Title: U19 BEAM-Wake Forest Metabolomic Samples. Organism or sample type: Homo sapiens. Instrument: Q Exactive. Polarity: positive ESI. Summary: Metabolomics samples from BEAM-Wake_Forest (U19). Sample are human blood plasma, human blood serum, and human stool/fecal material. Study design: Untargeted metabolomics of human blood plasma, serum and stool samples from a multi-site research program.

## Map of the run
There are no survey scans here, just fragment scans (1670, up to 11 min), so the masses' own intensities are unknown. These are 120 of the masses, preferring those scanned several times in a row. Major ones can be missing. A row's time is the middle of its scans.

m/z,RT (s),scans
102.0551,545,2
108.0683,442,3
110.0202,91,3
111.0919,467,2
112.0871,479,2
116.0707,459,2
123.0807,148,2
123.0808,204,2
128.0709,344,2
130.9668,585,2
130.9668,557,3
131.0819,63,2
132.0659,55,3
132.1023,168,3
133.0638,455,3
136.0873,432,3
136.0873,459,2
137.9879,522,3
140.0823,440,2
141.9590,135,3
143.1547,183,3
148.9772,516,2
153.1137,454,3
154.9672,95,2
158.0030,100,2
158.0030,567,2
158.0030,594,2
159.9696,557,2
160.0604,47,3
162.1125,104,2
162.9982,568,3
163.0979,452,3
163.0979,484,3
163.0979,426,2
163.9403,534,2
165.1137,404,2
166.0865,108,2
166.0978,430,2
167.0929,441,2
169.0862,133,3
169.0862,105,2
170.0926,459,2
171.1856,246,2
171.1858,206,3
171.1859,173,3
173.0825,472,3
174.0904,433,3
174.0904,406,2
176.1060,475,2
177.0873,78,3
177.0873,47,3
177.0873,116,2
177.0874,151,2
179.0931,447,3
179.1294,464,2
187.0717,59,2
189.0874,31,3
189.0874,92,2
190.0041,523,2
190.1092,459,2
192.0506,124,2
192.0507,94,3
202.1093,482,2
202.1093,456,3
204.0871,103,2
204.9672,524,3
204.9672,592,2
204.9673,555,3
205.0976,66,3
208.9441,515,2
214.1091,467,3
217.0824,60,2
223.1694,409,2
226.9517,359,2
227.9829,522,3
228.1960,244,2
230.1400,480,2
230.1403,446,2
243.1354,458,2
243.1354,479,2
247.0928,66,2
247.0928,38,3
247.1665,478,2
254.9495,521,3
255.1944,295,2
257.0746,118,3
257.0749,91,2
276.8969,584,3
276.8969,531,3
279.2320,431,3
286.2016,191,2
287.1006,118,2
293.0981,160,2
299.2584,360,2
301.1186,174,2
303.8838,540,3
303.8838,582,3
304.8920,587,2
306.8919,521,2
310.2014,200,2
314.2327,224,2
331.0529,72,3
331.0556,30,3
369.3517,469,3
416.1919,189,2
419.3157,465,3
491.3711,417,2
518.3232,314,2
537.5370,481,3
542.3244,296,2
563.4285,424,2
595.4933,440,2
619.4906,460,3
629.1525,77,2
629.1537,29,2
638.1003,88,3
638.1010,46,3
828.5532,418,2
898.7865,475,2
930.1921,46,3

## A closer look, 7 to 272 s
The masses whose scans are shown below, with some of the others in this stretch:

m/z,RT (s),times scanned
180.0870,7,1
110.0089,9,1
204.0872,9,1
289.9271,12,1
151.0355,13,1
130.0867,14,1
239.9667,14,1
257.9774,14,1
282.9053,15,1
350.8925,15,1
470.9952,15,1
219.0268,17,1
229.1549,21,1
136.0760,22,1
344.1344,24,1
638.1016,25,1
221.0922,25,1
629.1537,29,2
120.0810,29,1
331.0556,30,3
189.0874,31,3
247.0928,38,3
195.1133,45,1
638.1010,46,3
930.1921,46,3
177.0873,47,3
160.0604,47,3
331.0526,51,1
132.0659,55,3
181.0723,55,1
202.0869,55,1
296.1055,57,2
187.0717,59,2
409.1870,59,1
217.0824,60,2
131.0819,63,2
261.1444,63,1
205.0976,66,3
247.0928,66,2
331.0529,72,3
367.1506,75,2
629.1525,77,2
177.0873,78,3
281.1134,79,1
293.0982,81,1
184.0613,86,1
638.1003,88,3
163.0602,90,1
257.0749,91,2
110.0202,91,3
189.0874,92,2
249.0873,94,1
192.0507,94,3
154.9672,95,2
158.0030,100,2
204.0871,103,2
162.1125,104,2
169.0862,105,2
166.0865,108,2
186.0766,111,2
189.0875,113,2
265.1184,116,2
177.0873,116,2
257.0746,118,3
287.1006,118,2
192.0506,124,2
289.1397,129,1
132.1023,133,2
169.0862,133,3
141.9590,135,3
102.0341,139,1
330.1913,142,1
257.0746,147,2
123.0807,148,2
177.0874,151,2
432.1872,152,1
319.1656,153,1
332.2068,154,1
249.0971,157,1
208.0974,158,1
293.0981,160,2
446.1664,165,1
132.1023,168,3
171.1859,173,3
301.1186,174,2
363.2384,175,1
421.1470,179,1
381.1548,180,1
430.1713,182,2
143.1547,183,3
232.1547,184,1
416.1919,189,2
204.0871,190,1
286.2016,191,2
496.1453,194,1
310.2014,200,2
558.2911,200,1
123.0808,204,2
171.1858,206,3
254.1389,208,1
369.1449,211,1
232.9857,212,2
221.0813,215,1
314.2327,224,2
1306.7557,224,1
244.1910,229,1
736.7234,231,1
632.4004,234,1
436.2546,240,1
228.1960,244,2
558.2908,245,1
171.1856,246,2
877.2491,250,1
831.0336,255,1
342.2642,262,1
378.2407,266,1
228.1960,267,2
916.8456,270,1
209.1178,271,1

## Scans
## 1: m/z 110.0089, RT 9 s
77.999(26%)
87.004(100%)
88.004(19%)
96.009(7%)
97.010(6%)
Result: Probably not a sample metabolite as such: magnesium adduct ion, MgC3H4NO2+. Confidence 0.94.

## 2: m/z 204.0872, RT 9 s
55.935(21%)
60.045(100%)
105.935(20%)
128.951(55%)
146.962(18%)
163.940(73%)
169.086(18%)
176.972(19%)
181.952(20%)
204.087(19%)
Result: The ion is C8H14NO5+. This scan alone may not settle the call. Much of the strong signal is not assigned to this ion.

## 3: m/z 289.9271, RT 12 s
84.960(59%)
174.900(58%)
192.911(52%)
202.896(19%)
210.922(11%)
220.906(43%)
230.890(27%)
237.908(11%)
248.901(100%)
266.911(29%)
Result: Likely inorganic or metal-containing ion. Confidence 0.80.

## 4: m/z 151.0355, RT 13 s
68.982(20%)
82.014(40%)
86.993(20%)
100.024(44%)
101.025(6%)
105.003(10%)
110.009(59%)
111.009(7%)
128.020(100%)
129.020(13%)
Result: Probably not a sample metabolite as such: magnesium adduct ion, MgC5H7N2O2+. Confidence 0.79.

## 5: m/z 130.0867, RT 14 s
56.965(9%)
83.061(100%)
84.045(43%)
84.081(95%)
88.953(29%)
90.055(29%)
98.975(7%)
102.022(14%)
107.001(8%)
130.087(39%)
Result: Ion C6H12NO2+, likely [M+H]+ of C6H11NO2; structure open. This scan alone may not settle the call. Confidence 0.80.
Ranked candidates for C6H11NO2 [M+H]+:
- 2-iminohexanoic acid, CCCCC(=N)C(=O)O, p=7%
- 2-imino-3-methylpentanoic acid, CCC(C)C(=N)C(=O)O, p=6%
- none of these, p=87%
Peak formulas, by exact mass:
- m/z 130.087 C6H12NO2+ (precursor)
- m/z 90.055 C3H8NO2+ loss of C3H4
- m/z 84.081 C5H10N+ loss of CH2O2
- m/z 84.045 C4H6NO+ loss of C2H6O

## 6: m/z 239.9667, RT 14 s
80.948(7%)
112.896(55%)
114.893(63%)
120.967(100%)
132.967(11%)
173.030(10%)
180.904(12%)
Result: Likely inorganic or metal-containing ion. Confidence 0.80.

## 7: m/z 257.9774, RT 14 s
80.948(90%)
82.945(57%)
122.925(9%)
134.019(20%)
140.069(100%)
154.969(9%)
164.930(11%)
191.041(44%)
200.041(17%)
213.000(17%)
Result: Likely inorganic or metal-containing ion. This scan alone may not settle the call. Confidence 0.78.

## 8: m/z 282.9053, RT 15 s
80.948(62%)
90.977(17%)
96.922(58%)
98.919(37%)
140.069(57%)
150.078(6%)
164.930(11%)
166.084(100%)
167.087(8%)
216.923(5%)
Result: Likely inorganic or metal-containing ion. This scan alone may not settle the call. Confidence 0.78.

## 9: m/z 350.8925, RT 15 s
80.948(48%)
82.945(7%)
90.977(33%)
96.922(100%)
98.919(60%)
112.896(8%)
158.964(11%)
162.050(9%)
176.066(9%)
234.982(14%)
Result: Likely inorganic or metal-containing ion. Confidence 0.80.

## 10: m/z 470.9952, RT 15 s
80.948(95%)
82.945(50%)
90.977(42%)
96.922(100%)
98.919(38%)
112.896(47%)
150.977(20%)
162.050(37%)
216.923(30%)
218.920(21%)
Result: Likely inorganic or metal-containing ion. Confidence 0.65.

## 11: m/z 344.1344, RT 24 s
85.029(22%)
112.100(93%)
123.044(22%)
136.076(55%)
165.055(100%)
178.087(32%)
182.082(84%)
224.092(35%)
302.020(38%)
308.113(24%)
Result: Ion C15H22NO8+, likely [M+H]+ of C15H21NO8; structure open. Confidence 0.99.
Ranked candidates for C15H21NO8 [M+H]+:
- O=C(O)C(Cc1ccc(O)cc1)NC1OC(CO)C(O)C(O)C1O, p=15%
- N-(1-deoxy-fructopyranos-1-yl)-tyrosine betaine, O=C(O)C(Cc1ccc(O)cc1)NCC1(O)OCC(O)C(O)C1O, p=5%
- N-Fructosyl tyrosine, O=C(O)C(Cc1ccc(O)cc1)NCC1(O)OC(CO)C(O)C1O, p=3%
- O=C(O)C(Cc1ccc(O)cc1)NC1(CO)OC(CO)C(O)C1O, p=3%
- none of these, p=74%
Peak formulas, by exact mass:
- m/z 308.113 C15H18NO6+ loss of 2 H2O
- m/z 224.092 C11H14NO4+ loss of C4H8O4
- m/z 182.082 C9H12NO3+ loss of C6H10O5
- m/z 178.087 C10H12NO2+ loss of C5H10O6
- m/z 165.055 C9H9O3+ loss of C6H13NO5
- m/z 136.076 C8H10NO+
- m/z 123.044 C7H7O2+
- m/z 85.029 C4H5O2+

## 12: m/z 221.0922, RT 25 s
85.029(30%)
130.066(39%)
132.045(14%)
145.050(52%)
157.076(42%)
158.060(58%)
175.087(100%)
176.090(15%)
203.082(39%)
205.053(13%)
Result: Ion C11H13N2O3+, likely [M+H]+ of C11H12N2O3; structure open. Confidence 0.97.
Ranked candidates for C11H12N2O3 [M+H]+:
- Oxindolylalanine, NC(CC1C(=O)Nc2ccccc21)C(=O)O, p=33%
- O=C(O)C1CC2(O)c3ccccc3NC2N1, p=12%
- O=CC1CC2(O)c3ccccc3NC2(O)N1, p=5%
- none of these, p=50%
Peak formulas, by exact mass:
- m/z 203.082 C11H11N2O2+ loss of H2O
- m/z 175.087 C10H11N2O+ loss of CH2O2
- m/z 158.060 C10H8NO+ loss of CH5NO2
- m/z 157.076 C10H9N2+ loss of CH2O2 + H2O
- m/z 132.045 C8H6NO+ loss of C3H7NO2
- m/z 130.066 C9H8N+ loss of C2H5NO3
- m/z 85.029 C4H5O2+ loss of C7H8N2O

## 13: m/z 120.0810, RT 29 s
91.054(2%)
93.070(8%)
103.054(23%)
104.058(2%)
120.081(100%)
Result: The ion is C8H10N+. Confidence 1.00.
Peak formulas, by exact mass:
- m/z 120.081 C8H10N+ (precursor)
- m/z 103.054 C8H7+ loss of NH3
- m/z 93.070 C7H9+ loss of HCN
- m/z 91.054 C7H7+ loss of CH3N

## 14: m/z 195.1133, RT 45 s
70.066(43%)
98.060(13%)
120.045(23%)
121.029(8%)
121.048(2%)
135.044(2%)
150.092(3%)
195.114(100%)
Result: The ion is C10H15N2O2+. Confidence 0.94.
Ranked candidates for C10H14N2O2 [M+H]+:
- O=C1C2CCCN2C(=O)C2CCCN12, p=18%
- 4-amino-N-(3-hydroxypropyl)benzamide, Nc1ccc(C(=O)NCCCO)cc1, p=7%
- 3-aminopropyl 4-aminobenzoate, NCCCOC(=O)c1ccc(N)cc1, p=4%
- none of these, p=71%
Peak formulas, by exact mass:
- m/z 195.114 C10H15N2O2+ (precursor)
- m/z 150.092 C9H12NO+ loss of CH3NO
- m/z 135.044 C8H7O2+ loss of C2H8N2
- m/z 121.029 C7H5O2+ loss of C3H10N2
- m/z 120.045 C7H6NO+ loss of C3H9NO
- m/z 98.060 C5H8NO+ loss of C5H7NO
- m/z 70.066 C4H8N+ loss of C6H7NO2

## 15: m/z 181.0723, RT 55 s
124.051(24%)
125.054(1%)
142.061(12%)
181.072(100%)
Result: Ion C7H9N4O2+, likely [M+H]+ of C7H8N4O2; structure open. Confidence 0.98.
Ranked candidates for C7H8N4O2 [M+H]+:
- Theophylline, Cn1c(=O)c2[nH]cnc2n(C)c1=O, p=44%
- Paraxanthine, Cn1c(O)nc2ncn(C)c2c1=O, p=14%
- Cn1c2ncnc-2c(O)n(C)c1=O, p=11%
- 1,9-dimethyl-3H-purine-2,6-dione, Cn1c(=O)[nH]c2c(ncn2C)c1=O, p=3%
- none of these, p=28%
Peak formulas, by exact mass:
- m/z 181.072 C7H9N4O2+ (precursor)
- m/z 142.061 C5H8N3O2+ loss of C2HN
- m/z 124.051 C5H6N3O+ loss of C2H3NO

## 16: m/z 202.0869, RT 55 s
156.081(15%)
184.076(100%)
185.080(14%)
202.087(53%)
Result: Ion C12H12NO2+; neutral C12H11NO2, RDBE 8; structure open.
Peak formulas, by exact mass:
- m/z 202.087 C12H12NO2+ (precursor)
- m/z 184.076 C12H10NO+ loss of H2O
- m/z 156.081 C11H10N+ loss of CH2O2

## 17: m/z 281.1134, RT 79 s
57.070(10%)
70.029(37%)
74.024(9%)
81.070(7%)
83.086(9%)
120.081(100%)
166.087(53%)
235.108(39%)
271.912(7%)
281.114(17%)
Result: Tentatively beta-aspartyl-phenylalanine, NC(CC(=O)NC(Cc1ccccc1)C(=O)O)C(=O)O (C13H16N2O5, [M+H]+). Confidence 0.60.
Ranked candidates for C13H16N2O5 [M+H]+:
- beta-aspartyl-phenylalanine, NC(CC(=O)NC(Cc1ccccc1)C(=O)O)C(=O)O, p=60%
- Asp-Phe, NC(CC(=O)O)C(=O)NC(Cc1ccccc1)C(=O)O, p=5%
- none of these, p=35%
Peak formulas, by exact mass:
- m/z 281.114 C13H17N2O5+ (precursor)
- m/z 235.108 C12H15N2O3+ loss of CH2O2
- m/z 166.087 C9H12NO2+ loss of C4H5NO3
- m/z 120.081 C8H10N+ loss of C5H7NO5
- m/z 83.086 C6H11+ loss of C7H6N2O5
- m/z 81.070 C6H9+
- m/z 74.024 C2H4NO2+
- m/z 70.029 C3H4NO+
- m/z 57.070 C4H9+

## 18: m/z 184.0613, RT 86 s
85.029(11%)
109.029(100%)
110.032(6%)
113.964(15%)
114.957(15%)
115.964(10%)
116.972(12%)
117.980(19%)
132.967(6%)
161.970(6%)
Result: The ion is C8H10NO4+. Confidence 0.96.
Peak formulas, by exact mass:
- m/z 109.029 C6H5O2+ loss of C2H5NO2
- m/z 85.029 C4H5O2+ loss of C4H5NO2

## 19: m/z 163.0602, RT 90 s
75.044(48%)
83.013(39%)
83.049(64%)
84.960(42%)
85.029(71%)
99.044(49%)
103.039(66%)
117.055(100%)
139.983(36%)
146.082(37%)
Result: The ion is C6H11O5+. Confidence 0.99.
Peak formulas, by exact mass:
- m/z 117.055 C5H9O3+ loss of CH2O2
- m/z 103.039 C4H7O3+ loss of C2H4O2
- m/z 99.044 C5H7O2+ loss of CH2O2 + H2O
- m/z 85.029 C4H5O2+ loss of C2H6O3
- m/z 83.049 C5H7O+ loss of CH4O4
- m/z 83.013 C4H3O2+
- m/z 75.044 C3H7O2+ loss of C3H4O3

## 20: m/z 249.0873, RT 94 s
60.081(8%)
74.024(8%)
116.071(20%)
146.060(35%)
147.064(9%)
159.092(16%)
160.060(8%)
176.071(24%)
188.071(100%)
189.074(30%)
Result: Ion C12H13N2O4+, likely [M+H]+ of C12H12N2O4; structure open. Confidence 0.97. Likely class: Carboxylic acids and derivatives.
Ranked candidates for C12H12N2O4 [M+H]+:
- 2-(carboxyamino)-3-(1H-indol-3-yl)propanoic acid, O=C(O)NC(Cc1c[nH]c2ccccc12)C(=O)O, p=45%
- 3-(2-amino-2-carboxyethyl)indole-1-carboxylic acid, NC(Cc1cn(C(=O)O)c2ccccc12)C(=O)O, p=28%
- none of these, p=27%
Peak formulas, by exact mass:
- m/z 188.071 C11H10NO2+ loss of CH3NO2
- m/z 176.071 C10H10NO2+ loss of C2H3NO2
- m/z 160.060 C6H10NO4+ loss of C6H3N
- m/z 159.092 C10H11N2+ loss of C2H2O4
- m/z 146.060 C9H8NO+ loss of C3H5NO3
- m/z 74.024 C2H4NO2+ loss of C10H9NO2

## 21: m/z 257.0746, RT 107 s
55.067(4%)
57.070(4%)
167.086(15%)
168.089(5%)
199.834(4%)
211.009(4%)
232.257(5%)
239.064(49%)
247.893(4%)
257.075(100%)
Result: Tentatively Ethylenediaminetriacetic acid, O=C(O)CNCCN(CC(=O)O)CC(=O)O (C8H14N2O6, [M+Na]+). Confidence 0.66. Likely class: Carboxylic acids and derivatives. This ion alone may not settle the call.
Peak formulas, by exact mass:
- m/z 257.075 C8H14N2NaO6+ (precursor)
- m/z 239.064 C8H12N2NaO5+ loss of H2O
- m/z 57.070 C4H9+

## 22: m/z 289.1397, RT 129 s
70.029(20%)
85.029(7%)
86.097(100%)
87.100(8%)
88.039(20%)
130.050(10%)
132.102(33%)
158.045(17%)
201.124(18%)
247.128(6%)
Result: Ion C12H21N2O6+, likely [M+H]+ of C12H20N2O6; structure open. Confidence 1.00.
Peak formulas, by exact mass:
- m/z 247.128 C10H19N2O5+ loss of C2H2O
- m/z 201.124 C9H17N2O3+ loss of C3H4O3
- m/z 158.045 C6H8NO4+ loss of C6H13NO2
- m/z 132.102 C6H14NO2+ loss of C6H7NO4
- m/z 130.050 C5H8NO3+ loss of C7H13NO3
- m/z 88.039 C3H6NO2+
- m/z 86.097 C5H12N+
- m/z 85.029 C4H5O2+
- m/z 70.029 C3H4NO+

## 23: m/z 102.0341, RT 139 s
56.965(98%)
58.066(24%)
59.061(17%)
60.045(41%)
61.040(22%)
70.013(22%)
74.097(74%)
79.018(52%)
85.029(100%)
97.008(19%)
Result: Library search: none. Formula: undetermined.

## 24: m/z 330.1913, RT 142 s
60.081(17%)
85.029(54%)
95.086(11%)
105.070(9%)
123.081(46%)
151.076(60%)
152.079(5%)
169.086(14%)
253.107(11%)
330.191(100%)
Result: Level 3: CAR 9:2;O2 | C16H27NO6 | [M+H]+. Only the carbons, unsaturation and extra oxygens of the chain are known.
Peak formulas, by exact mass:
- m/z 330.191 C16H28NO6+ (precursor)
- m/z 253.107 C13H17O5+
- m/z 169.086 C9H13O3+ loss of C7H15NO3
- m/z 151.076 C9H11O2+ loss of C7H17NO4
- m/z 123.081 C8H11O+
- m/z 105.070 C8H9+
- m/z 95.086 C7H11+
- m/z 85.029 C4H5O2+
- m/z 60.081 C3H10N+

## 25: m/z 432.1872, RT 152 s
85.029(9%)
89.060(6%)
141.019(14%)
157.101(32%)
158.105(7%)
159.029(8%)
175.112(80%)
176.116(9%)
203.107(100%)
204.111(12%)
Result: Ion C19H30NO10+, likely [M+NH4]+ of C19H26O10; structure open. Confidence 0.95.
Peak formulas, by exact mass:
- m/z 203.107 C13H15O2+
- m/z 175.112 C12H15O+
- m/z 159.029 C6H7O5+
- m/z 157.101 C12H13+
- m/z 141.019 C6H5O4+
- m/z 89.060 C4H9O2+
- m/z 85.029 C4H5O2+

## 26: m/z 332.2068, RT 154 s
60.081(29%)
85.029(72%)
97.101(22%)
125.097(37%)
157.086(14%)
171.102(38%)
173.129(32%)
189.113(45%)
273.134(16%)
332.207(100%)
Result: acylcarnitine; CAR 9:1;O2; C16H29NO6; [M+H]+.
Peak formulas, by exact mass:
- m/z 332.207 C16H30NO6+ (precursor)
- m/z 273.134 C13H21O6+ loss of C3H9N
- m/z 189.113 C9H17O4+ loss of C7H13NO2
- m/z 171.102 C9H15O3+ loss of C7H15NO3
- m/z 157.086 C8H13O3+ loss of C8H17NO3
- m/z 125.097 C8H13O+
- m/z 97.101 C7H13+
- m/z 85.029 C4H5O2+
- m/z 60.081 C3H10N+

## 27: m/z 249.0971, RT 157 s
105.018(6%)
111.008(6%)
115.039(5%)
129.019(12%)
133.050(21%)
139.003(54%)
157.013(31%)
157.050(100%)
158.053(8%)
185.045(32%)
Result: Ion C10H17O7+, likely [M+H]+ of C10H16O7; structure open. Confidence 1.00.
Peak formulas, by exact mass:
- m/z 185.045 C8H9O5+
- m/z 157.050 C7H9O4+ loss of C3H8O3
- m/z 133.050 C5H9O4+ loss of C5H8O3
- m/z 129.019 C5H5O4+ loss of C5H12O3
- m/z 115.039 C5H7O3+ loss of C5H10O4
- m/z 111.008 C5H3O3+
- m/z 105.018 C3H5O4+ loss of C7H12O3

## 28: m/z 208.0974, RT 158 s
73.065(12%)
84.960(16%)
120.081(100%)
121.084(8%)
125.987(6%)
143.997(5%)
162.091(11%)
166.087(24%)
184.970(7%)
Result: [M+H]+ of C11H13NO3: N-acetylphenylalanine, CC(=O)NC(Cc1ccccc1)C(=O)O. Confidence 0.90.
Ranked candidates for C11H13NO3 [M+H]+:
- N-acetylphenylalanine, CC(=O)NC(Cc1ccccc1)C(=O)O, p=90%
- none of these, p=10%
Peak formulas, by exact mass:
- m/z 166.087 C9H12NO2+ loss of C2H2O
- m/z 162.091 C10H12NO+ loss of CH2O2
- m/z 120.081 C8H10N+ phenylalanine immonium
- m/z 73.065 C4H9O+ loss of C7H5NO2

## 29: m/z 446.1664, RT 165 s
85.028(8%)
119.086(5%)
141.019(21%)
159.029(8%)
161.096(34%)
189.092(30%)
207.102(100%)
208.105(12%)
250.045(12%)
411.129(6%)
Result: Ion C19H28NO11+, likely [M+NH4]+ of C19H24O11; structure open. Confidence 0.93.
Peak formulas, by exact mass:
- m/z 411.129 C19H23O10+ loss of H2O + NH3
- m/z 207.102 C12H15O3+
- m/z 189.092 C12H13O2+
- m/z 161.096 C11H13O+
- m/z 159.029 C6H7O5+
- m/z 141.019 C6H5O4+
- m/z 119.086 C9H11+
- m/z 85.028 C4H5O2+

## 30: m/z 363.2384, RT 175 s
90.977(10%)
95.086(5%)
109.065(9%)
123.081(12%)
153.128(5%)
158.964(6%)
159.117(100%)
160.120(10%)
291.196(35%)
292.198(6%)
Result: Ion C18H35O7+, likely [M+H]+ of C18H34O7; structure open. This scan alone may not settle the call. Confidence 0.77.
Peak formulas, by exact mass:
- m/z 291.196 C18H27O3+
- m/z 159.117 C12H15+
- m/z 153.128 C10H17O+
- m/z 123.081 C8H11O+
- m/z 109.065 C7H9O+
- m/z 95.086 C7H11+

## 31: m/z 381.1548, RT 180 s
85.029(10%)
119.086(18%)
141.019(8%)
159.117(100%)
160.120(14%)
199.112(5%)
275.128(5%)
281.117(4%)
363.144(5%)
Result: The ion is C19H25O8+. Confidence 0.99.
Peak formulas, by exact mass:
- m/z 363.144 C19H23O7+ loss of H2O
- m/z 281.117 C18H17O3+
- m/z 275.128 C16H19O4+ loss of C3H6O4
- m/z 199.112 C14H15O+ loss of C5H10O7
- m/z 159.117 C12H15+
- m/z 141.019 C6H5O4+
- m/z 119.086 C9H11+
- m/z 85.029 C4H5O2+

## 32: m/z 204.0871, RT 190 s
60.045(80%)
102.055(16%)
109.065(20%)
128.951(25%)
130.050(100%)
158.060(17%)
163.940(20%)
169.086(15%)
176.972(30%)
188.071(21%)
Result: Best ion formula, uncertain: C8H14NO5+. The call may need more than this one scan. Confidence 0.75.
Peak formulas, by exact mass:
- m/z 130.050 C5H8NO3+ loss of C3H6O2
- m/z 109.065 C7H9O+ loss of CH5NO4
- m/z 102.055 C4H8NO2+ loss of C4H6O3
- m/z 60.045 C2H6NO+ loss of C6H8O4

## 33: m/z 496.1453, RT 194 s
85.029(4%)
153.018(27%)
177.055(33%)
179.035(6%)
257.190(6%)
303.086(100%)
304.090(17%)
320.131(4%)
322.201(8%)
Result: [M+NH4]+ of C22H22O12; a weak lead is Hesperetin 7-O-glucuronide, COc1ccc(C2CC(=O)c3c(O)cc(OC4OC(C(=O)O)C(O)C(O)C4O)cc3O2)cc1O or something close to it. Confidence 0.52. Likely class: Flavonoids.
Ranked candidates for C22H22O12 [M+NH4]+:
- Hesperetin 7-O-glucuronide, COc1ccc(C2CC(=O)c3c(O)cc(OC4OC(C(=O)O)C(O)C(O)C4O)cc3O2)cc1O, p=28%
- Hesperetin 3'-O-glucuronide, COc1ccc(C2CC(=O)c3c(O)cc(O)cc3O2)cc1OC1OC(C(=O)O)C(O)C(O)C1O, p=11%
- none of these, p=61%
Peak formulas, by exact mass:
- m/z 303.086 C16H15O6+ loss of C6H11NO6
- m/z 179.035 C9H7O4+
- m/z 177.055 C10H9O3+
- m/z 153.018 C7H5O4+
- m/z 85.029 C4H5O2+

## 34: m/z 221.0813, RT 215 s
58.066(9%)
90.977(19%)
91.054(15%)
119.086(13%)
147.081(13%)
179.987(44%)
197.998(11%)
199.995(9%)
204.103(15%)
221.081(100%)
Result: The ion is C12H13O4+. This scan alone may not settle the call.

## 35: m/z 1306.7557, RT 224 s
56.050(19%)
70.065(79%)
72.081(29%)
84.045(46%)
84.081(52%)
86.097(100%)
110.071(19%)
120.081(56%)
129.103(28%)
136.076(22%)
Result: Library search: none. Formula: undetermined. By mass alone: 136.076 C8H10NO+, 129.103 C6H13N2O+, 120.081 C8H10N+, 110.071 C5H8N3+, 86.097 C5H12N+, 84.081 C5H10N+, 84.045 C4H6NO+, 72.081 C4H10N+, 70.065 C4H8N+, 56.050 C3H6N+. Often a marker: 136.076 (tyrosine immonium), 120.081 (phenylalanine immonium), 110.071 (histidine immonium); isomers are possible.

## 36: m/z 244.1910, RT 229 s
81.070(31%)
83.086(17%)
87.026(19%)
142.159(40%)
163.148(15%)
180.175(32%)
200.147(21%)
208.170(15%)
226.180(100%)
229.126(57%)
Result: [M+H]+ of C13H25NO3; a weak lead is N-Undecanoylglycine, CCCCCCCCCCC(=O)NCC(=O)O or something close to it. Confidence 0.59.
Ranked candidates for C13H25NO3 [M+H]+:
- N-Undecanoylglycine, CCCCCCCCCCC(=O)NCC(=O)O, p=47%
- none of these, p=53%
Peak formulas, by exact mass:
- m/z 226.180 C13H24NO2+ loss of H2O
- m/z 208.170 C13H22NO+ loss of 2 H2O
- m/z 180.175 C12H22N+ loss of CH2O2 + H2O
- m/z 163.148 C12H19+
- m/z 142.159 C9H20N+ loss of C4H6O3
- m/z 83.086 C6H11+ loss of C7H15NO3
- m/z 81.070 C6H9+ loss of C7H17NO3

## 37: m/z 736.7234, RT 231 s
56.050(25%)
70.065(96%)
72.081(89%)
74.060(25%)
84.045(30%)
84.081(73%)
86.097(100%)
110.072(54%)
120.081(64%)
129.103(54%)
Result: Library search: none. Formula: undetermined. By mass alone: 129.103 C6H13N2O+, 120.081 C8H10N+, 110.072 C5H8N3+, 86.097 C5H12N+, 84.081 C5H10N+, 84.045 C4H6NO+, 74.060 C3H8NO+, 72.081 C4H10N+, 70.065 C4H8N+, 56.050 C3H6N+. Often a marker: 120.081 (phenylalanine immonium), 110.072 (histidine immonium), 86.097 (leucine or isoleucine immonium); isomers are possible.

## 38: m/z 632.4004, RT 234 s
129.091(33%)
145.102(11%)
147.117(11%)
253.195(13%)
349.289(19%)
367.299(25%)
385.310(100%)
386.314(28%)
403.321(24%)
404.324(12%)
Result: Ion C32H58NO11+, likely [M+NH4]+ of C32H54O11; structure open.

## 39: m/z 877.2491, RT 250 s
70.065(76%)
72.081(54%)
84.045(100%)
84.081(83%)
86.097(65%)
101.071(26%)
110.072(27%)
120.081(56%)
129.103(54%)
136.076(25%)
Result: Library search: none. Formula: undetermined. By mass alone: 136.076 C8H10NO+, 129.103 C6H13N2O+, 120.081 C8H10N+, 110.072 C5H8N3+, 101.071 C4H9N2O+, 86.097 C5H12N+, 84.081 C5H10N+, 84.045 C4H6NO+, 72.081 C4H10N+, 70.065 C4H8N+. Often a marker: 136.076 (tyrosine immonium), 120.081 (phenylalanine immonium), 110.072 (histidine immonium); isomers are possible.

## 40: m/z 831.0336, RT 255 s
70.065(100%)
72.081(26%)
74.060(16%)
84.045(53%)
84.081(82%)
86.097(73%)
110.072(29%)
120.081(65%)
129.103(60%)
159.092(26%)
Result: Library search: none. Formula: undetermined. By mass alone: 159.092 C10H11N2+, 129.103 C6H13N2O+, 120.081 C8H10N+, 110.072 C5H8N3+, 86.097 C5H12N+, 84.081 C5H10N+, 84.045 C4H6NO+, 74.060 C3H8NO+, 72.081 C4H10N+, 70.065 C4H8N+. Often a marker: 159.092 (tryptophan immonium), 120.081 (phenylalanine immonium), 110.072 (histidine immonium); isomers are possible.

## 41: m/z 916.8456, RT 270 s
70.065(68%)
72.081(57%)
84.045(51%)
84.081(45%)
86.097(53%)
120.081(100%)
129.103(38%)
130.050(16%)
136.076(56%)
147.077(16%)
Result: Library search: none. Formula: undetermined. By mass alone: 147.077 C5H11N2O3+, 136.076 C8H10NO+, 130.050 C5H8NO3+, 129.103 C6H13N2O+, 120.081 C8H10N+, 86.097 C5H12N+, 84.081 C5H10N+, 84.045 C4H6NO+, 72.081 C4H10N+, 70.065 C4H8N+. Often a marker: 136.076 (tyrosine immonium), 120.081 (phenylalanine immonium), 86.097 (leucine or isoleucine immonium); isomers are possible.

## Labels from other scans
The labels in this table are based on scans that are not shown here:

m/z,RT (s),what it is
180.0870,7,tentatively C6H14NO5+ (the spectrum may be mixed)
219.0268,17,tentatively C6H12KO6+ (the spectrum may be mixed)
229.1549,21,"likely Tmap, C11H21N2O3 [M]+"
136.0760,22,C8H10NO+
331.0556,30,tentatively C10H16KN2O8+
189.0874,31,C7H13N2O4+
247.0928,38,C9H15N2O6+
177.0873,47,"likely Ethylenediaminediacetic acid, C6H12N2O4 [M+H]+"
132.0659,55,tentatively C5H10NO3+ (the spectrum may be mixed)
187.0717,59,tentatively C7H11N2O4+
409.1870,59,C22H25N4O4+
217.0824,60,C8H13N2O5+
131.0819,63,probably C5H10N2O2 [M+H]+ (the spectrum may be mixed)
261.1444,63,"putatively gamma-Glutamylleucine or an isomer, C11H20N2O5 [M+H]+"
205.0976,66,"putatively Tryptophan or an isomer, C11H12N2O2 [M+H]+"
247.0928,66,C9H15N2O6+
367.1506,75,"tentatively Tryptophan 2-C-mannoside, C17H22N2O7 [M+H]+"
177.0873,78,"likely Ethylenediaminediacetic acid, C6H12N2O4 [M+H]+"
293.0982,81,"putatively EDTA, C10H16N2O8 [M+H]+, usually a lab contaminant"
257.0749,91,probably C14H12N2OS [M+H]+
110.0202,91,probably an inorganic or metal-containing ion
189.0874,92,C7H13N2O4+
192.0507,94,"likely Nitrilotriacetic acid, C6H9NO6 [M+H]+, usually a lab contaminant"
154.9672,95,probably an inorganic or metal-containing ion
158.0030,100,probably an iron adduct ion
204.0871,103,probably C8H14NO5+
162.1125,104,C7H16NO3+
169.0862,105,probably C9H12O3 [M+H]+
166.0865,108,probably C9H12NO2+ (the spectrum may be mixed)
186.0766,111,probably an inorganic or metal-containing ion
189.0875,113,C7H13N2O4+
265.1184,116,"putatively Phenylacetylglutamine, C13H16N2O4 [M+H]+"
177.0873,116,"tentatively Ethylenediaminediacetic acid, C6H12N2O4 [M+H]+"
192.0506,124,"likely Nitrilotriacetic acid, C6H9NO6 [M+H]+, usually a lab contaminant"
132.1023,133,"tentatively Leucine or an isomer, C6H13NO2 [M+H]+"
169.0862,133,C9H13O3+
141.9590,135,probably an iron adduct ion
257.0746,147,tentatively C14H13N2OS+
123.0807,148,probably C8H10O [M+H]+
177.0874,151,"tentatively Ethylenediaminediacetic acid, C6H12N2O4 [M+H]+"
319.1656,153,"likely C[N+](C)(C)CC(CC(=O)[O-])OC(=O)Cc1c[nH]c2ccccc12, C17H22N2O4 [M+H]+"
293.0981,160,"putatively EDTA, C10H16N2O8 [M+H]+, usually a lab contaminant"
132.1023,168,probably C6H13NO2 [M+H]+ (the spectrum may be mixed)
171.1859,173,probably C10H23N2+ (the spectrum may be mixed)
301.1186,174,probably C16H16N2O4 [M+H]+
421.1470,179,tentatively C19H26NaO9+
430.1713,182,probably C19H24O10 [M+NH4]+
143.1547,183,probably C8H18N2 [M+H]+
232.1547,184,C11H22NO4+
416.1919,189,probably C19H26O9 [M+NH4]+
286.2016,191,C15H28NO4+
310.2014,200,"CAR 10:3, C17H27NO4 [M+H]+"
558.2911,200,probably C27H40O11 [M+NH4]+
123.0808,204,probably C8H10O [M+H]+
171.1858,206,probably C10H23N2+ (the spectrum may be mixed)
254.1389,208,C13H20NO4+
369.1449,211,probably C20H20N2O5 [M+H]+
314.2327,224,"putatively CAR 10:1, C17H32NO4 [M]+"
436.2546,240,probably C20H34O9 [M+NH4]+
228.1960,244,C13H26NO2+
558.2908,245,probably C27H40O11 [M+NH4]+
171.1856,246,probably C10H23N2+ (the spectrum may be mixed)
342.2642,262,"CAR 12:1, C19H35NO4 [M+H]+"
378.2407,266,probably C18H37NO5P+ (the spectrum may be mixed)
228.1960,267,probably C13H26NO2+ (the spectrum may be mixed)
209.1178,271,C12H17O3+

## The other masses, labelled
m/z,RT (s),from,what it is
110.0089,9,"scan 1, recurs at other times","probably a magnesium adduct ion (perhaps background, or a peak's tail)"
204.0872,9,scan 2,probably C8H14NO5+ (the spectrum may be mixed)
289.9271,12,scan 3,probably an inorganic or metal-containing ion
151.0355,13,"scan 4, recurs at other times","probably a magnesium adduct ion (perhaps background, or a peak's tail)"
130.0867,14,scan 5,probably C6H11NO2 [M+H]+
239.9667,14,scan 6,probably an inorganic or metal-containing ion
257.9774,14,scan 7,probably an inorganic or metal-containing ion
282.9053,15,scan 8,probably an inorganic or metal-containing ion
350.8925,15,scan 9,probably an inorganic or metal-containing ion
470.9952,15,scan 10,probably an inorganic or metal-containing ion
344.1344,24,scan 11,probably C15H21NO8 [M+H]+
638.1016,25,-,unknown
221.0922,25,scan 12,probably C11H12N2O3 [M+H]+
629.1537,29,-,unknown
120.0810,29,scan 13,C8H10N+
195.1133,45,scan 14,C10H15N2O2+
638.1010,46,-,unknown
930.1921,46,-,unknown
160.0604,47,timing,probably [M+H-NH3]+ of the molecule that gives 177.0873 (likely Ethylenediaminediacetic acid)
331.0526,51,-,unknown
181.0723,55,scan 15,probably C7H8N4O2 [M+H]+
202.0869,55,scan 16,C12H12NO2+
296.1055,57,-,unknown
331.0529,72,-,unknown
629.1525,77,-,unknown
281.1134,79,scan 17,"tentatively beta-aspartyl-phenylalanine, C13H16N2O5 [M+H]+"
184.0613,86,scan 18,C8H10NO4+
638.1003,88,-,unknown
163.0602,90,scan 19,C6H11O5+
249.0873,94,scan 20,probably C12H12N2O4 [M+H]+
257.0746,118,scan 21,"tentatively Ethylenediaminetriacetic acid, C8H14N2O6 [M+Na]+"
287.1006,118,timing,probably [M+Na]+ of the molecule that gives 265.1184 (putatively Phenylacetylglutamine)
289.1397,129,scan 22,probably C12H20N2O6 [M+H]+
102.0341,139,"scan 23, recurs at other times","unknown (perhaps background, or a peak's tail)"
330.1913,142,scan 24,"CAR 9:2;O2, C16H27NO6 [M+H]+"
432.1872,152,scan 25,probably C19H26O10 [M+NH4]+
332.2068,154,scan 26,"CAR 9:1;O2, C16H29NO6 [M+H]+"
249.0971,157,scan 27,probably C10H16O7 [M+H]+
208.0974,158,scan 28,"N-acetylphenylalanine, C11H13NO3 [M+H]+"
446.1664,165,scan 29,probably C19H24O11 [M+NH4]+
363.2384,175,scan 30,probably C18H34O7 [M+H]+
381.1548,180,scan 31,C19H25O8+
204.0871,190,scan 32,tentatively C8H14NO5+
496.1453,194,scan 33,"tentatively Hesperetin 7-O-glucuronide or an isomer, C22H22O12 [M+NH4]+"
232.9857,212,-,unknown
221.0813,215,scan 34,probably C12H13O4+
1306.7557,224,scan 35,unknown
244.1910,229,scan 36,"tentatively N-Undecanoylglycine or an isomer, C13H25NO3 [M+H]+"
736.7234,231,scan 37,unknown
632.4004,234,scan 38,probably C32H54O11 [M+NH4]+
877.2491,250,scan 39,unknown
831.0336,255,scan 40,unknown
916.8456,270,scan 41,unknown

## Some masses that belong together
- At 47 s, 2 masses probably come from one molecule, likely Ethylenediaminediacetic acid (C6H12N2O4): 177.0873 [M+H]+ and 160.0604 [M+H-NH3]+.
- At 116 s, 2 masses probably come from one molecule, putatively Phenylacetylglutamine (C13H16N2O4): 265.1184 [M+H]+ and 287.1006 [M+Na]+.